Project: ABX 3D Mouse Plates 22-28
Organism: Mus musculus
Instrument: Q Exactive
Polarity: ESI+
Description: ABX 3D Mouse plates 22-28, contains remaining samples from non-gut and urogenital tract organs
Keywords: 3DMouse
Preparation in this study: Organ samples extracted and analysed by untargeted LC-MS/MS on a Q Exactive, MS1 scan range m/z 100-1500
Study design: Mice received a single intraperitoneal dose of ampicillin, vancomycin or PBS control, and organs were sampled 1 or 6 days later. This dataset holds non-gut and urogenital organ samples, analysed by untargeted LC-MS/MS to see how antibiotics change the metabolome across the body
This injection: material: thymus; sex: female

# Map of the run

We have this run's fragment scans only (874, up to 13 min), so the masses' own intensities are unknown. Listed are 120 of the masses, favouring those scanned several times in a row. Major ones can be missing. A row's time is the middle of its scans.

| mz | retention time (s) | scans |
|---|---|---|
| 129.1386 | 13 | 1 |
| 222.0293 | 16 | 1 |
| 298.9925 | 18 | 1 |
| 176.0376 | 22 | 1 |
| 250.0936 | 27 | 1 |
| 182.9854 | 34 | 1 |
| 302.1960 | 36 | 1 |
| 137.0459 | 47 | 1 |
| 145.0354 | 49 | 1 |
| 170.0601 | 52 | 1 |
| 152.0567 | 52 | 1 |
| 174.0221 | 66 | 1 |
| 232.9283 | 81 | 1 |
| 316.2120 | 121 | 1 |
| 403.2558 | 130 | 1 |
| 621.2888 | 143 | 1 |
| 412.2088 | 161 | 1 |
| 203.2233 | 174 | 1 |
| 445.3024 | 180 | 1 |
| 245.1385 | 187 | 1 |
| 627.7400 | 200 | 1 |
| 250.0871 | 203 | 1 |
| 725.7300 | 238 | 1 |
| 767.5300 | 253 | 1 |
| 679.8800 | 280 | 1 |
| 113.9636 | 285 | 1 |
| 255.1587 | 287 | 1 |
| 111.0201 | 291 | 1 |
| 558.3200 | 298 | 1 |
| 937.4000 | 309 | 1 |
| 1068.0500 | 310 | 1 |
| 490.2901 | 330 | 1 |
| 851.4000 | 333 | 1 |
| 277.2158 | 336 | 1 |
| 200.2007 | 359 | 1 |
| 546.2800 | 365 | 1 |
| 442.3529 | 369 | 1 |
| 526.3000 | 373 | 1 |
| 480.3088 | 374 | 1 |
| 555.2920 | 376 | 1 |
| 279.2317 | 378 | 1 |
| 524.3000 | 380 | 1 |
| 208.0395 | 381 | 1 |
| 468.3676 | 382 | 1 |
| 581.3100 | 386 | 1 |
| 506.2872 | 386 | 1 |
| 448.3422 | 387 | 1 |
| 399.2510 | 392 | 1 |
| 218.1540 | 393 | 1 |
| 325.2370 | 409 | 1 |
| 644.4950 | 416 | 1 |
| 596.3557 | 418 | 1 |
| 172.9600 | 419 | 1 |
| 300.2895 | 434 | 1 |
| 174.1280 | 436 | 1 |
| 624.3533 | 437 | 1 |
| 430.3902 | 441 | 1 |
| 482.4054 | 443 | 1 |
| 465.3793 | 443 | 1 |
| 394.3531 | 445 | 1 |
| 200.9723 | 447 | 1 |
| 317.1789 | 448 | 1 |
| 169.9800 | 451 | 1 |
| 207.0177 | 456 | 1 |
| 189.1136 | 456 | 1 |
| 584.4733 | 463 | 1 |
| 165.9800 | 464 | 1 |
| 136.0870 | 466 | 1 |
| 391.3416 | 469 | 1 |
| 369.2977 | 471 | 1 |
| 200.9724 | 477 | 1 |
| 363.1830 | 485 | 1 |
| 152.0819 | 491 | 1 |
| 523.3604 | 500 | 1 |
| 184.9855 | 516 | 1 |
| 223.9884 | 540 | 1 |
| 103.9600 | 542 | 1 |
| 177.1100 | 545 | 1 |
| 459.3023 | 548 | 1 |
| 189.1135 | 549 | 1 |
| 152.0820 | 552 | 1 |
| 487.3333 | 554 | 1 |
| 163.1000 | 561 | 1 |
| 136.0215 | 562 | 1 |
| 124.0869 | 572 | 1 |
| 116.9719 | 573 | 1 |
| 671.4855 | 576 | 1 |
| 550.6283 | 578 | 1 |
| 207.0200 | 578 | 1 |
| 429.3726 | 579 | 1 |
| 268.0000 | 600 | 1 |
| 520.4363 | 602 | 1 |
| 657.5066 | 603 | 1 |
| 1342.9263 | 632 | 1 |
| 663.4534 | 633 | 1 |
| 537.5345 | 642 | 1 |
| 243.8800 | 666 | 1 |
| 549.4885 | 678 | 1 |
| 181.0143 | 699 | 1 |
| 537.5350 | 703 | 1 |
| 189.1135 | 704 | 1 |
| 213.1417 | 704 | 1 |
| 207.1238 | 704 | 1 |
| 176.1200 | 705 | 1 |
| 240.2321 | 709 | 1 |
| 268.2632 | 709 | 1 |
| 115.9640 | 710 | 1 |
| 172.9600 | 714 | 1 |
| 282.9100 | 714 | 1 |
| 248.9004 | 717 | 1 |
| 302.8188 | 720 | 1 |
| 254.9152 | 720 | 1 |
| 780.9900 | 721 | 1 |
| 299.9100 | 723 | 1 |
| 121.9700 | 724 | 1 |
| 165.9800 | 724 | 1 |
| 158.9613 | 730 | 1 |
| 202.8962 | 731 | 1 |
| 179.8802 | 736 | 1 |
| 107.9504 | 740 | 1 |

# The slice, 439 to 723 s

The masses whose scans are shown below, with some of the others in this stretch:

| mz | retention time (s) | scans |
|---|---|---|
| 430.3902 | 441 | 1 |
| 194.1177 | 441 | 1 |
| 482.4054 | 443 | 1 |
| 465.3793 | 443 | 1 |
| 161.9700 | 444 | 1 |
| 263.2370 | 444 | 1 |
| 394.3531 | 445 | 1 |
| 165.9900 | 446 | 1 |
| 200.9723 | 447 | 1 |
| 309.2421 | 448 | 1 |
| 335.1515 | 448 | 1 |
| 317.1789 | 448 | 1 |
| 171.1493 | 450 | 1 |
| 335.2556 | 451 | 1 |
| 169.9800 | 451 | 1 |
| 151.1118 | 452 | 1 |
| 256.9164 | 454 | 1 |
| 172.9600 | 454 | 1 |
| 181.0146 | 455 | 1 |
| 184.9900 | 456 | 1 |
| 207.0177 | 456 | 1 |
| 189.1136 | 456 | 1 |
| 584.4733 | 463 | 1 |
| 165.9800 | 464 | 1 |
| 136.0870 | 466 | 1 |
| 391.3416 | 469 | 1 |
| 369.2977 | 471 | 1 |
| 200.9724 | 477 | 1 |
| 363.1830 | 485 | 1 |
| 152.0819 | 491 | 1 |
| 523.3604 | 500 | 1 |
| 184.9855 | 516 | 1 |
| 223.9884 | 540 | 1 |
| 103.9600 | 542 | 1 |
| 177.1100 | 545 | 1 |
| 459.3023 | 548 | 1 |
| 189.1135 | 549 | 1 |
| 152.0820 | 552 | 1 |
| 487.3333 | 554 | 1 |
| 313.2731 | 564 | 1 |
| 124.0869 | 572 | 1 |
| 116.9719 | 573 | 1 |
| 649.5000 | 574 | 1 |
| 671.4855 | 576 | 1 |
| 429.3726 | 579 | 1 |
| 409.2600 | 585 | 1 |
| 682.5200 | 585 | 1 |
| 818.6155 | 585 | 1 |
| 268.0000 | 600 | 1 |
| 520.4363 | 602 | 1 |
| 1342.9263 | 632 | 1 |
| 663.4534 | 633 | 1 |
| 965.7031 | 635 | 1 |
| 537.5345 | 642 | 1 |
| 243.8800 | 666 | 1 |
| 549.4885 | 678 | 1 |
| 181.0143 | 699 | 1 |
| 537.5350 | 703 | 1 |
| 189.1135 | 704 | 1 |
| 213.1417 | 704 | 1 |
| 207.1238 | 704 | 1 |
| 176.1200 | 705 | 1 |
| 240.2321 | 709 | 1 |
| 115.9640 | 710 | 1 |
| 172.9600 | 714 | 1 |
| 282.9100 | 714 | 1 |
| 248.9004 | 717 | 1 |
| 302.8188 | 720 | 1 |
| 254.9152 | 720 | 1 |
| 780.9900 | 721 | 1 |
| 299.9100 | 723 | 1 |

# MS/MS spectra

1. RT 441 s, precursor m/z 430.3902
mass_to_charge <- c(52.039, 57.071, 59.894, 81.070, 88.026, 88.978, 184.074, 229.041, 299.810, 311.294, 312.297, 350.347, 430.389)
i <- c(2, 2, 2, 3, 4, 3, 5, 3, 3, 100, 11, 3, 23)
Ion formula probably C25H52NO4+. Confidence 0.87.
Candidates for C25H52NO4 [M]+, with the chance of each:
  bis(2-hydroxyethyl)-methyl-(2-octadecanoyloxyethyl)azanium, CCCCCCCCCCCCCCCCCC(=O)OCC[N+](C)(CCO)CCO: 0.45
  not listed: 0.55
Fragment ions:
  430.389 C25H52NO4+ (precursor)
  311.294 C20H39O2+ (C5H13NO2 lost)

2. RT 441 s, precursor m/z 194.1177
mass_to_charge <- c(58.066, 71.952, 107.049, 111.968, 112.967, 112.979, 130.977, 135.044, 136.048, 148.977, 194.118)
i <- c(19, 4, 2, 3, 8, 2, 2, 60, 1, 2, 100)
The ion is C11H16NO2+. A better scan would help confirm this. Confidence 0.97.
Candidates for C11H16NO2 [M]+, with the chance of each:
  (4-carboxyphenyl)methyl-trimethylazanium, C[N+](C)(C)Cc1ccc(C(=O)O)cc1: 0.47
  not listed: 0.53
Fragment ions:
  194.118 C11H16NO2+ (precursor)
  135.044 C8H7O2+ (C3H9N lost)
  58.066 C3H8N+ (C8H8O2 lost)

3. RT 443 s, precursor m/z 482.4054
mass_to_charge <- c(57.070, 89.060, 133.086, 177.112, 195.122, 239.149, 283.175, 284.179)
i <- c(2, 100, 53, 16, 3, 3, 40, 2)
Ion C25H56NO7+, likely [M+NH4]+ of C25H52O7; structure open. Confidence 0.89. Likely class: Organooxygen compounds.
Candidates for C25H52O7 [M+NH4]+, with the chance of each:
  CCCCCCCCCCCCCOCCOCCOCCOCCOCCOCCO: 0.27
  CCCCCCCCCCCC(C)OCCOCCOCCOCCOCCOCCO (in silico): 0.08
  not listed: 0.65
Fragment ions:
  283.175 C12H27O7+ (C13H29N lost)

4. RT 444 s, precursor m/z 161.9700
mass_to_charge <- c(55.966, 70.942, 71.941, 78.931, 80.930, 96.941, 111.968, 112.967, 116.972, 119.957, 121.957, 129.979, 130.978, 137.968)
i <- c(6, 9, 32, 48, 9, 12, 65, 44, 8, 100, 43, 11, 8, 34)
Reads as inorganic or metal-containing ion. Confidence 0.80.

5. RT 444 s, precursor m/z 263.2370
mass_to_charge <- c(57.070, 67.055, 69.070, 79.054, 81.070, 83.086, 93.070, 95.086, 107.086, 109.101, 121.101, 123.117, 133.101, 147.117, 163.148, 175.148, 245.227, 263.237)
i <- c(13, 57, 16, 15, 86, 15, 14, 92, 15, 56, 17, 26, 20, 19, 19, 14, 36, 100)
The ion is C18H31O+. Confidence 1.00.
Fragment ions:
  263.237 C18H31O+ (precursor)
  245.227 C18H29+ (H2O lost)
  175.148 C13H19+ (C5H12O lost)
  163.148 C12H19+ (C6H12O lost)
  147.117 C11H15+ (C7H16O lost)
  133.101 C10H13+ (C8H18O lost)
  123.117 C9H15+ (C9H16O lost)
  121.101 C9H13+ (C9H18O lost)
  109.101 C8H13+ (C10H18O lost)
  107.086 C8H11+ (C10H20O lost)
  95.086 C7H11+ (C11H20O lost)
  93.070 C7H9+ (C11H22O lost)
  83.086 C6H11+ (C12H20O lost)
  81.070 C6H9+ (C12H22O lost)
  79.054 C6H7+ (C12H24O lost)
  69.070 C5H9+ (C13H22O lost)
  67.055 C5H7+ (C13H24O lost)
  57.070 C4H9+

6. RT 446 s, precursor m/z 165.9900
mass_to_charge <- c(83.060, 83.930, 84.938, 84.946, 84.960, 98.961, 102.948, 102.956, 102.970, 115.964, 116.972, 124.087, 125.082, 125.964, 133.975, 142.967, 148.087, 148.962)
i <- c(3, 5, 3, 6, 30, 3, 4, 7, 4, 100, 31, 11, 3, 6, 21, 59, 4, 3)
Reads as inorganic or metal-containing ion. Confidence 0.80.

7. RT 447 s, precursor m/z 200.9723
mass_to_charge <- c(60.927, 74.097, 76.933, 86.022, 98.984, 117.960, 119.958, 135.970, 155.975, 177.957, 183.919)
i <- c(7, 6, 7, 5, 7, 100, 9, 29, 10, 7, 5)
Reads as inorganic or metal-containing ion. Confidence 0.80.

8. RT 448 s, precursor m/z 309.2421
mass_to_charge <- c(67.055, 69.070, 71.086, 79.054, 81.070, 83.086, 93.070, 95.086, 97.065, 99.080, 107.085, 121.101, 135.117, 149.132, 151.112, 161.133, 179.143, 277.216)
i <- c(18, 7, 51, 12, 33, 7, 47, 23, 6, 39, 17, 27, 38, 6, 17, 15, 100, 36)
Tentatively the lipid FA 18:3;O methyl ester (C19H32O3, [M+H]+). Confidence 0.65.
Fragment ions:
  277.216 C18H29O2+ (CH4O lost)
  179.143 C12H19O+ (C7H14O2 lost)
  161.133 C12H17+ (C7H16O3 lost)
  151.112 C10H15O+ (C9H18O2 lost)
  149.132 C11H17+ (C8H16O3 lost)
  135.117 C10H15+ (C9H18O3 lost)
  121.101 C9H13+ (C10H20O3 lost)
  107.085 C8H11+
  99.080 C6H11O+
  97.065 C6H9O+
  95.086 C7H11+
  93.070 C7H9+
  83.086 C6H11+
  81.070 C6H9+
  79.054 C6H7+
  71.086 C5H11+
  69.070 C5H9+
  67.055 C5H7+

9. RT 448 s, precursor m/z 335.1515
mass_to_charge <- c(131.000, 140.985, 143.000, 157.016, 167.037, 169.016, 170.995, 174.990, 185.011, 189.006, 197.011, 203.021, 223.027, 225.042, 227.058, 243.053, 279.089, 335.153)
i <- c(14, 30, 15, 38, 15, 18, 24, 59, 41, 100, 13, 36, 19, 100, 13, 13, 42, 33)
Likely nickel adduct ion: NiC16H27N3O+. Confidence 0.84.

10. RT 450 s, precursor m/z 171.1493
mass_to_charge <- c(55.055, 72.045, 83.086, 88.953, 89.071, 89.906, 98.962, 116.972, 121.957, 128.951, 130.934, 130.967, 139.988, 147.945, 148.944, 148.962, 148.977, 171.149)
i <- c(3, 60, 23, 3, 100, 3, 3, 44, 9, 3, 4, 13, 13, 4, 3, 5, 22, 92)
[M+H]+ of C9H18N2O; best candidate, uncertain: 3-Cyclohexyl-1,1-dimethylurea, CN(C)C(=O)NC1CCCCC1. Confidence 0.57.
Candidates for C9H18N2O [M+H]+, with the chance of each:
  3-Cyclohexyl-1,1-dimethylurea, CN(C)C(=O)NC1CCCCC1: 0.57
  not listed: 0.43
Fragment ions:
  171.149 C9H19N2O+ (precursor)
  89.071 C3H9N2O+ (C6H10 lost)
  83.086 C6H11+ (C3H8N2O lost)
  72.045 C3H6NO+ (C6H13N lost)

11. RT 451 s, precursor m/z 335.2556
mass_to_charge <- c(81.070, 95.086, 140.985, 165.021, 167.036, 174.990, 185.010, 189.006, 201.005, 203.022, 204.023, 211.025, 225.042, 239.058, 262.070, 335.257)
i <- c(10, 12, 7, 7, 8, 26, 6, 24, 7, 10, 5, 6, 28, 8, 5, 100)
The ion is C19H36NaO3+. Another ion of the same compound would help confirm this.

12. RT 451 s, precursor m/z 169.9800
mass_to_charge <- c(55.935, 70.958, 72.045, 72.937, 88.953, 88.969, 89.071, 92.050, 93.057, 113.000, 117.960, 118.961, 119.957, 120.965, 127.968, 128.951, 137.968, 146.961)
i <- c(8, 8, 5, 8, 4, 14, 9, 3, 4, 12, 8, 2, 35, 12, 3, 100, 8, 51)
Reads as inorganic or metal-containing ion. Confidence 0.80.

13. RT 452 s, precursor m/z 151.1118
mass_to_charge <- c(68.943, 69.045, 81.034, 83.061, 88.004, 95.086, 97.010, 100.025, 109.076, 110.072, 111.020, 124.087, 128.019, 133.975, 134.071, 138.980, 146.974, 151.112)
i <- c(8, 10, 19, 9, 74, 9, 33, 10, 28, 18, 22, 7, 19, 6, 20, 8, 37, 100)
Ion formula probably C10H15O+.

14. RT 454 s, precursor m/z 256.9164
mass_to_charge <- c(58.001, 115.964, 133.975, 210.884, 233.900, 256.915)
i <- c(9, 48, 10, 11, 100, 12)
Reads as inorganic or metal-containing ion. A better scan would help confirm this. Confidence 0.78.

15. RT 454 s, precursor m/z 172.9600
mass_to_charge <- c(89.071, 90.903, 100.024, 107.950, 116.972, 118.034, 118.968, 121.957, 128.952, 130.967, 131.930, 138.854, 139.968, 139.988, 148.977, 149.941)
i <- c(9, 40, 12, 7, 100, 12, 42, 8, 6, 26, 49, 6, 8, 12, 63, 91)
Reads as inorganic or metal-containing ion. Confidence 0.80.

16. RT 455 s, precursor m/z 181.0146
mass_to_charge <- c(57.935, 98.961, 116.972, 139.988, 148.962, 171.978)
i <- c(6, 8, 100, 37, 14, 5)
Reads as inorganic or metal-containing ion. Confidence 0.80.

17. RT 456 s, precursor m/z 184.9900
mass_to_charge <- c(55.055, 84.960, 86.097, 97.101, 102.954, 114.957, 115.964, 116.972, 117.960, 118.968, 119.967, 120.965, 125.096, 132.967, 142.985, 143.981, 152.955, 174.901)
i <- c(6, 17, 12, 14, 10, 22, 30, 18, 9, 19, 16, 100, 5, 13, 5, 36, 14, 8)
Reads as inorganic or metal-containing ion. Confidence 0.80.

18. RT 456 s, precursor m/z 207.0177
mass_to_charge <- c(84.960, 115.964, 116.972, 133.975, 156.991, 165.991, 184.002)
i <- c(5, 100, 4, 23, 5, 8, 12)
Reads as inorganic or metal-containing ion. Confidence 0.80.

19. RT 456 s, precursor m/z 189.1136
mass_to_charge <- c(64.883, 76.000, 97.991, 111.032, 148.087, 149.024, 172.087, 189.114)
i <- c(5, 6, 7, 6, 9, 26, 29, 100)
The ion is C10H13N4+.

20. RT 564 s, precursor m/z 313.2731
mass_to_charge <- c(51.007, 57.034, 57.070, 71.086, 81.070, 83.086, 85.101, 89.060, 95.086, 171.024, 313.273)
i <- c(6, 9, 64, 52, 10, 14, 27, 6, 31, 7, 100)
Probably MG 16:0, C19H38O4, as [M+H-H2O]+. Confidence 0.81.
Fragment ions:
  313.273 C19H37O3+ (precursor)
  95.086 C7H11+
  85.101 C6H13+
  83.086 C6H11+
  81.070 C6H9+
  71.086 C5H11+
  57.070 C4H9+
  57.034 C3H5O+

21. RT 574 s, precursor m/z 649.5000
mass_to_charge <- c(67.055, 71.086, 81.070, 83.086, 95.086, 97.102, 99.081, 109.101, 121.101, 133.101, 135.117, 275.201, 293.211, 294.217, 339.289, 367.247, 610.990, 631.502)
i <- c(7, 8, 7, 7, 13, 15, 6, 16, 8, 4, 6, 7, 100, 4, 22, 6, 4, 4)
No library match. Candidate ion formulas, none certain: C34H69N2O9+, score 0.38. By mass alone: 135.117 C10H15+, 121.101 C9H13+, 109.101 C8H13+, 99.081 C6H11O+, 97.102 C7H13+, 95.086 C7H11+, 83.086 C6H11+, 81.070 C6H9+, 71.086 C5H11+, 67.055 C5H7+.

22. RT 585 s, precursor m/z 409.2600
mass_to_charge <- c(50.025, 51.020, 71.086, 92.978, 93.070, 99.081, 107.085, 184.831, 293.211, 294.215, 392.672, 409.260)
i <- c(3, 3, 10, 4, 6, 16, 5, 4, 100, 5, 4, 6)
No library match. Candidate ion formulas, none certain: C24H33N4O2+, score 0.56. The first would be C24H32N4O2 as [M+H]+. Assuming C24H33N4O2+: fragment formulas: 107.085 C8H11+, 99.081 C6H11O+, 93.070 C7H9+, 71.086 C5H11+.

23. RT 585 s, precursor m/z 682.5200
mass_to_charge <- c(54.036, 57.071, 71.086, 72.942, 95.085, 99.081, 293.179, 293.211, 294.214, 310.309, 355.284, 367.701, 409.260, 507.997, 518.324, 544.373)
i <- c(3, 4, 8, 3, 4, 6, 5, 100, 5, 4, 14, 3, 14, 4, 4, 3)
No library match. Formula: undetermined. By mass alone: 99.081 C6H11O+, 71.086 C5H11+.

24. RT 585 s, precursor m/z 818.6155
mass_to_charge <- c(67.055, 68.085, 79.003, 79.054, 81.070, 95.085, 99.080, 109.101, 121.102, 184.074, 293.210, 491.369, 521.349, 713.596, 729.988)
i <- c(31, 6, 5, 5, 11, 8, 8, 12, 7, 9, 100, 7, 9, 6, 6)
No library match. Formula: undetermined. By mass alone: 121.102 C9H13+, 109.101 C8H13+, 99.080 C6H11O+, 95.085 C7H11+, 81.070 C6H9+, 79.054 C6H7+, 67.055 C5H7+.

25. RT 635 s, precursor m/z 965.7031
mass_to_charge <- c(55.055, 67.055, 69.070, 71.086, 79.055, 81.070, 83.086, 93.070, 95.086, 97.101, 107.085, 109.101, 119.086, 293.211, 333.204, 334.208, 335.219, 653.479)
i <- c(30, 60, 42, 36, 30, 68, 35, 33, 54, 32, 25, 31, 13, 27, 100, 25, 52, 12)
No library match. Formula: undetermined. By mass alone: 119.086 C9H11+, 109.101 C8H13+, 107.085 C8H11+, 97.101 C7H13+, 95.086 C7H11+, 93.070 C7H9+, 83.086 C6H11+, 81.070 C6H9+, 79.055 C6H7+, 71.086 C5H11+, 69.070 C5H9+, 67.055 C5H7+, 55.055 C4H7+.

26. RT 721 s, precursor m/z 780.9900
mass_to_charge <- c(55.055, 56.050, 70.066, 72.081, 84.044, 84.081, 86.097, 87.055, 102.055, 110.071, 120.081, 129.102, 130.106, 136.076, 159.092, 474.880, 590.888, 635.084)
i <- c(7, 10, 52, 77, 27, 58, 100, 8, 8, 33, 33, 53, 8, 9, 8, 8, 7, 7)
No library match. Formula: undetermined. By mass alone: 159.092 C10H11N2+, 136.076 C8H10NO+, 129.102 C6H13N2O+, 120.081 C8H10N+, 110.071 C5H8N3+, 102.055 C4H8NO2+, 87.055 C3H7N2O+, 86.097 C5H12N+, 84.081 C5H10N+, 84.044 C4H6NO+, 72.081 C4H10N+, 70.066 C4H8N+, 56.050 C3H6N+, 55.055 C4H7+. Possible markers: 120.081 (phenylalanine immonium), 110.071 (histidine immonium), 86.097 (leucine or isoleucine immonium).

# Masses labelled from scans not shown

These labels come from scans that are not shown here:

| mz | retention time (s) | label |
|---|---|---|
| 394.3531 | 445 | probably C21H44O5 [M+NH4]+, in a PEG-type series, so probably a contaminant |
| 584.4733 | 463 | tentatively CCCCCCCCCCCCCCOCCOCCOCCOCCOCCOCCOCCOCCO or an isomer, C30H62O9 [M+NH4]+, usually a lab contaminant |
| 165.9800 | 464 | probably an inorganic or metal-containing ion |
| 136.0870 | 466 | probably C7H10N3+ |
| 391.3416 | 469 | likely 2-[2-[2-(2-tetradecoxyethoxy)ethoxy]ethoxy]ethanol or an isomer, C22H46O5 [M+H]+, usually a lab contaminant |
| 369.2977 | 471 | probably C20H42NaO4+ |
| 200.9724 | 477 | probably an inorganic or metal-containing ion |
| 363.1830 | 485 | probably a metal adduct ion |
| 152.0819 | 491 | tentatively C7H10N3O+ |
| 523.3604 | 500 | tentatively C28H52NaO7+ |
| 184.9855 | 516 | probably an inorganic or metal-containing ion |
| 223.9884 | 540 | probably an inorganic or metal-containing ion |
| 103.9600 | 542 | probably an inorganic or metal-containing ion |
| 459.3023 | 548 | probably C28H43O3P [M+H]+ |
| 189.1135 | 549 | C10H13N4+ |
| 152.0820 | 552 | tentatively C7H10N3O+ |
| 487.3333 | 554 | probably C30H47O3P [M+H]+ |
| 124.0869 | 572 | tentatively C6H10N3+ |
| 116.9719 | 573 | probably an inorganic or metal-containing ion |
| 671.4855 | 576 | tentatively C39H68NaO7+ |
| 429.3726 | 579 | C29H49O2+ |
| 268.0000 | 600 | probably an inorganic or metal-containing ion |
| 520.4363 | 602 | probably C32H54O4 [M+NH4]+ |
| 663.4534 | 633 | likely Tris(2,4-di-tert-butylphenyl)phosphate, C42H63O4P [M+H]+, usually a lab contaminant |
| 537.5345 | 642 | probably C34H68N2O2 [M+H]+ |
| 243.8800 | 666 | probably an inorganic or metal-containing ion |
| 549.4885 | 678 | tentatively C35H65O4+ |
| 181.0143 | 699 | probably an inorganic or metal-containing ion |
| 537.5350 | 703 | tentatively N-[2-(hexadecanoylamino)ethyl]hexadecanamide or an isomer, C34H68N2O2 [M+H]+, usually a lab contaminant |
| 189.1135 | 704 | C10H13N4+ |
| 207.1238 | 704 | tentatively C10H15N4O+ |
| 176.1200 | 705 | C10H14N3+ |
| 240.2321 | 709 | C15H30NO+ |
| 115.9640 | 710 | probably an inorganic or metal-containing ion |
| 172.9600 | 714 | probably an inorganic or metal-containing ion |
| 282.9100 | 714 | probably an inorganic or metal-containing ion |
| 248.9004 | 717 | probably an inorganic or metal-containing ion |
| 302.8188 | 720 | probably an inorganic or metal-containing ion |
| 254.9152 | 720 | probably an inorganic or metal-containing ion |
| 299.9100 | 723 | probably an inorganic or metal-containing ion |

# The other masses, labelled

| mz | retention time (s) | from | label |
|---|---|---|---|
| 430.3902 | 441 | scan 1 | tentatively C25H52NO4+ |
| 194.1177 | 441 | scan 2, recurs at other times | probably C11H16NO2+ (perhaps background, or a peak's tail) |
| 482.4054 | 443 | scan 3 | probably C25H52O7 [M+NH4]+, in a PEG-type series, so probably a contaminant |
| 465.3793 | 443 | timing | probably [M+H]+ of the molecule that gives 482.4054 (C25H52O7), in a PEG-type series, so probably a contaminant |
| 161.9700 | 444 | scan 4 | probably an inorganic or metal-containing ion |
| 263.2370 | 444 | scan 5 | C18H31O+ |
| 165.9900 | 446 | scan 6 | probably an inorganic or metal-containing ion |
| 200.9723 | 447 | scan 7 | probably an inorganic or metal-containing ion |
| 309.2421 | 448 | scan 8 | tentatively FA 18:3;O methyl ester, C19H32O3 [M+H]+ |
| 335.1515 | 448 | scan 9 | probably a nickel adduct ion |
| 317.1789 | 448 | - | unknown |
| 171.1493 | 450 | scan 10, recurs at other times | tentatively 3-Cyclohexyl-1,1-dimethylurea, C9H18N2O [M+H]+ (perhaps background, or a peak's tail) |
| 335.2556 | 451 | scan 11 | probably C19H36NaO3+ |
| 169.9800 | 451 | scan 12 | probably an inorganic or metal-containing ion |
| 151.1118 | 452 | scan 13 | tentatively C10H15O+ |
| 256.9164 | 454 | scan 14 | probably an inorganic or metal-containing ion |
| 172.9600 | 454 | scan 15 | probably an inorganic or metal-containing ion |
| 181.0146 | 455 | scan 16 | probably an inorganic or metal-containing ion |
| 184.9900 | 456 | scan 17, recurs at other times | probably an inorganic or metal-containing ion (perhaps background, or a peak's tail) |
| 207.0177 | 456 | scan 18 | probably an inorganic or metal-containing ion |
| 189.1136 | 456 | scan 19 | probably C10H13N4+ |
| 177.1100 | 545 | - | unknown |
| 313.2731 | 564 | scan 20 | likely MG 16:0, C19H38O4 [M+H-H2O]+ |
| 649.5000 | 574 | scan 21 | unknown |
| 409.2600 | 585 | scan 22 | unknown |
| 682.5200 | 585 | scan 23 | unknown |
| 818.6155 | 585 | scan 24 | unknown |
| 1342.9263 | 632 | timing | probably [2M+NH4]+ of the molecule that gives 663.4534 (likely Tris(2,4-di-tert-butylphenyl)phosphate), usually a lab contaminant |
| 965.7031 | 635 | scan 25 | unknown |
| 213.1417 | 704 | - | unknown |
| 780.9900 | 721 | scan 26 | unknown |

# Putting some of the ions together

- At 443 s, 2 masses probably come from one molecule, C25H52O7, in a PEG-type series, so probably a contaminant: 482.4054 [M+NH4]+ and 465.3793 [M+H]+.
- At 633 s, 2 masses probably come from one molecule, likely Tris(2,4-di-tert-butylphenyl)phosphate (C42H63O4P), usually a lab contaminant: 663.4534 [M+H]+ and 1342.9263 [2M+NH4]+.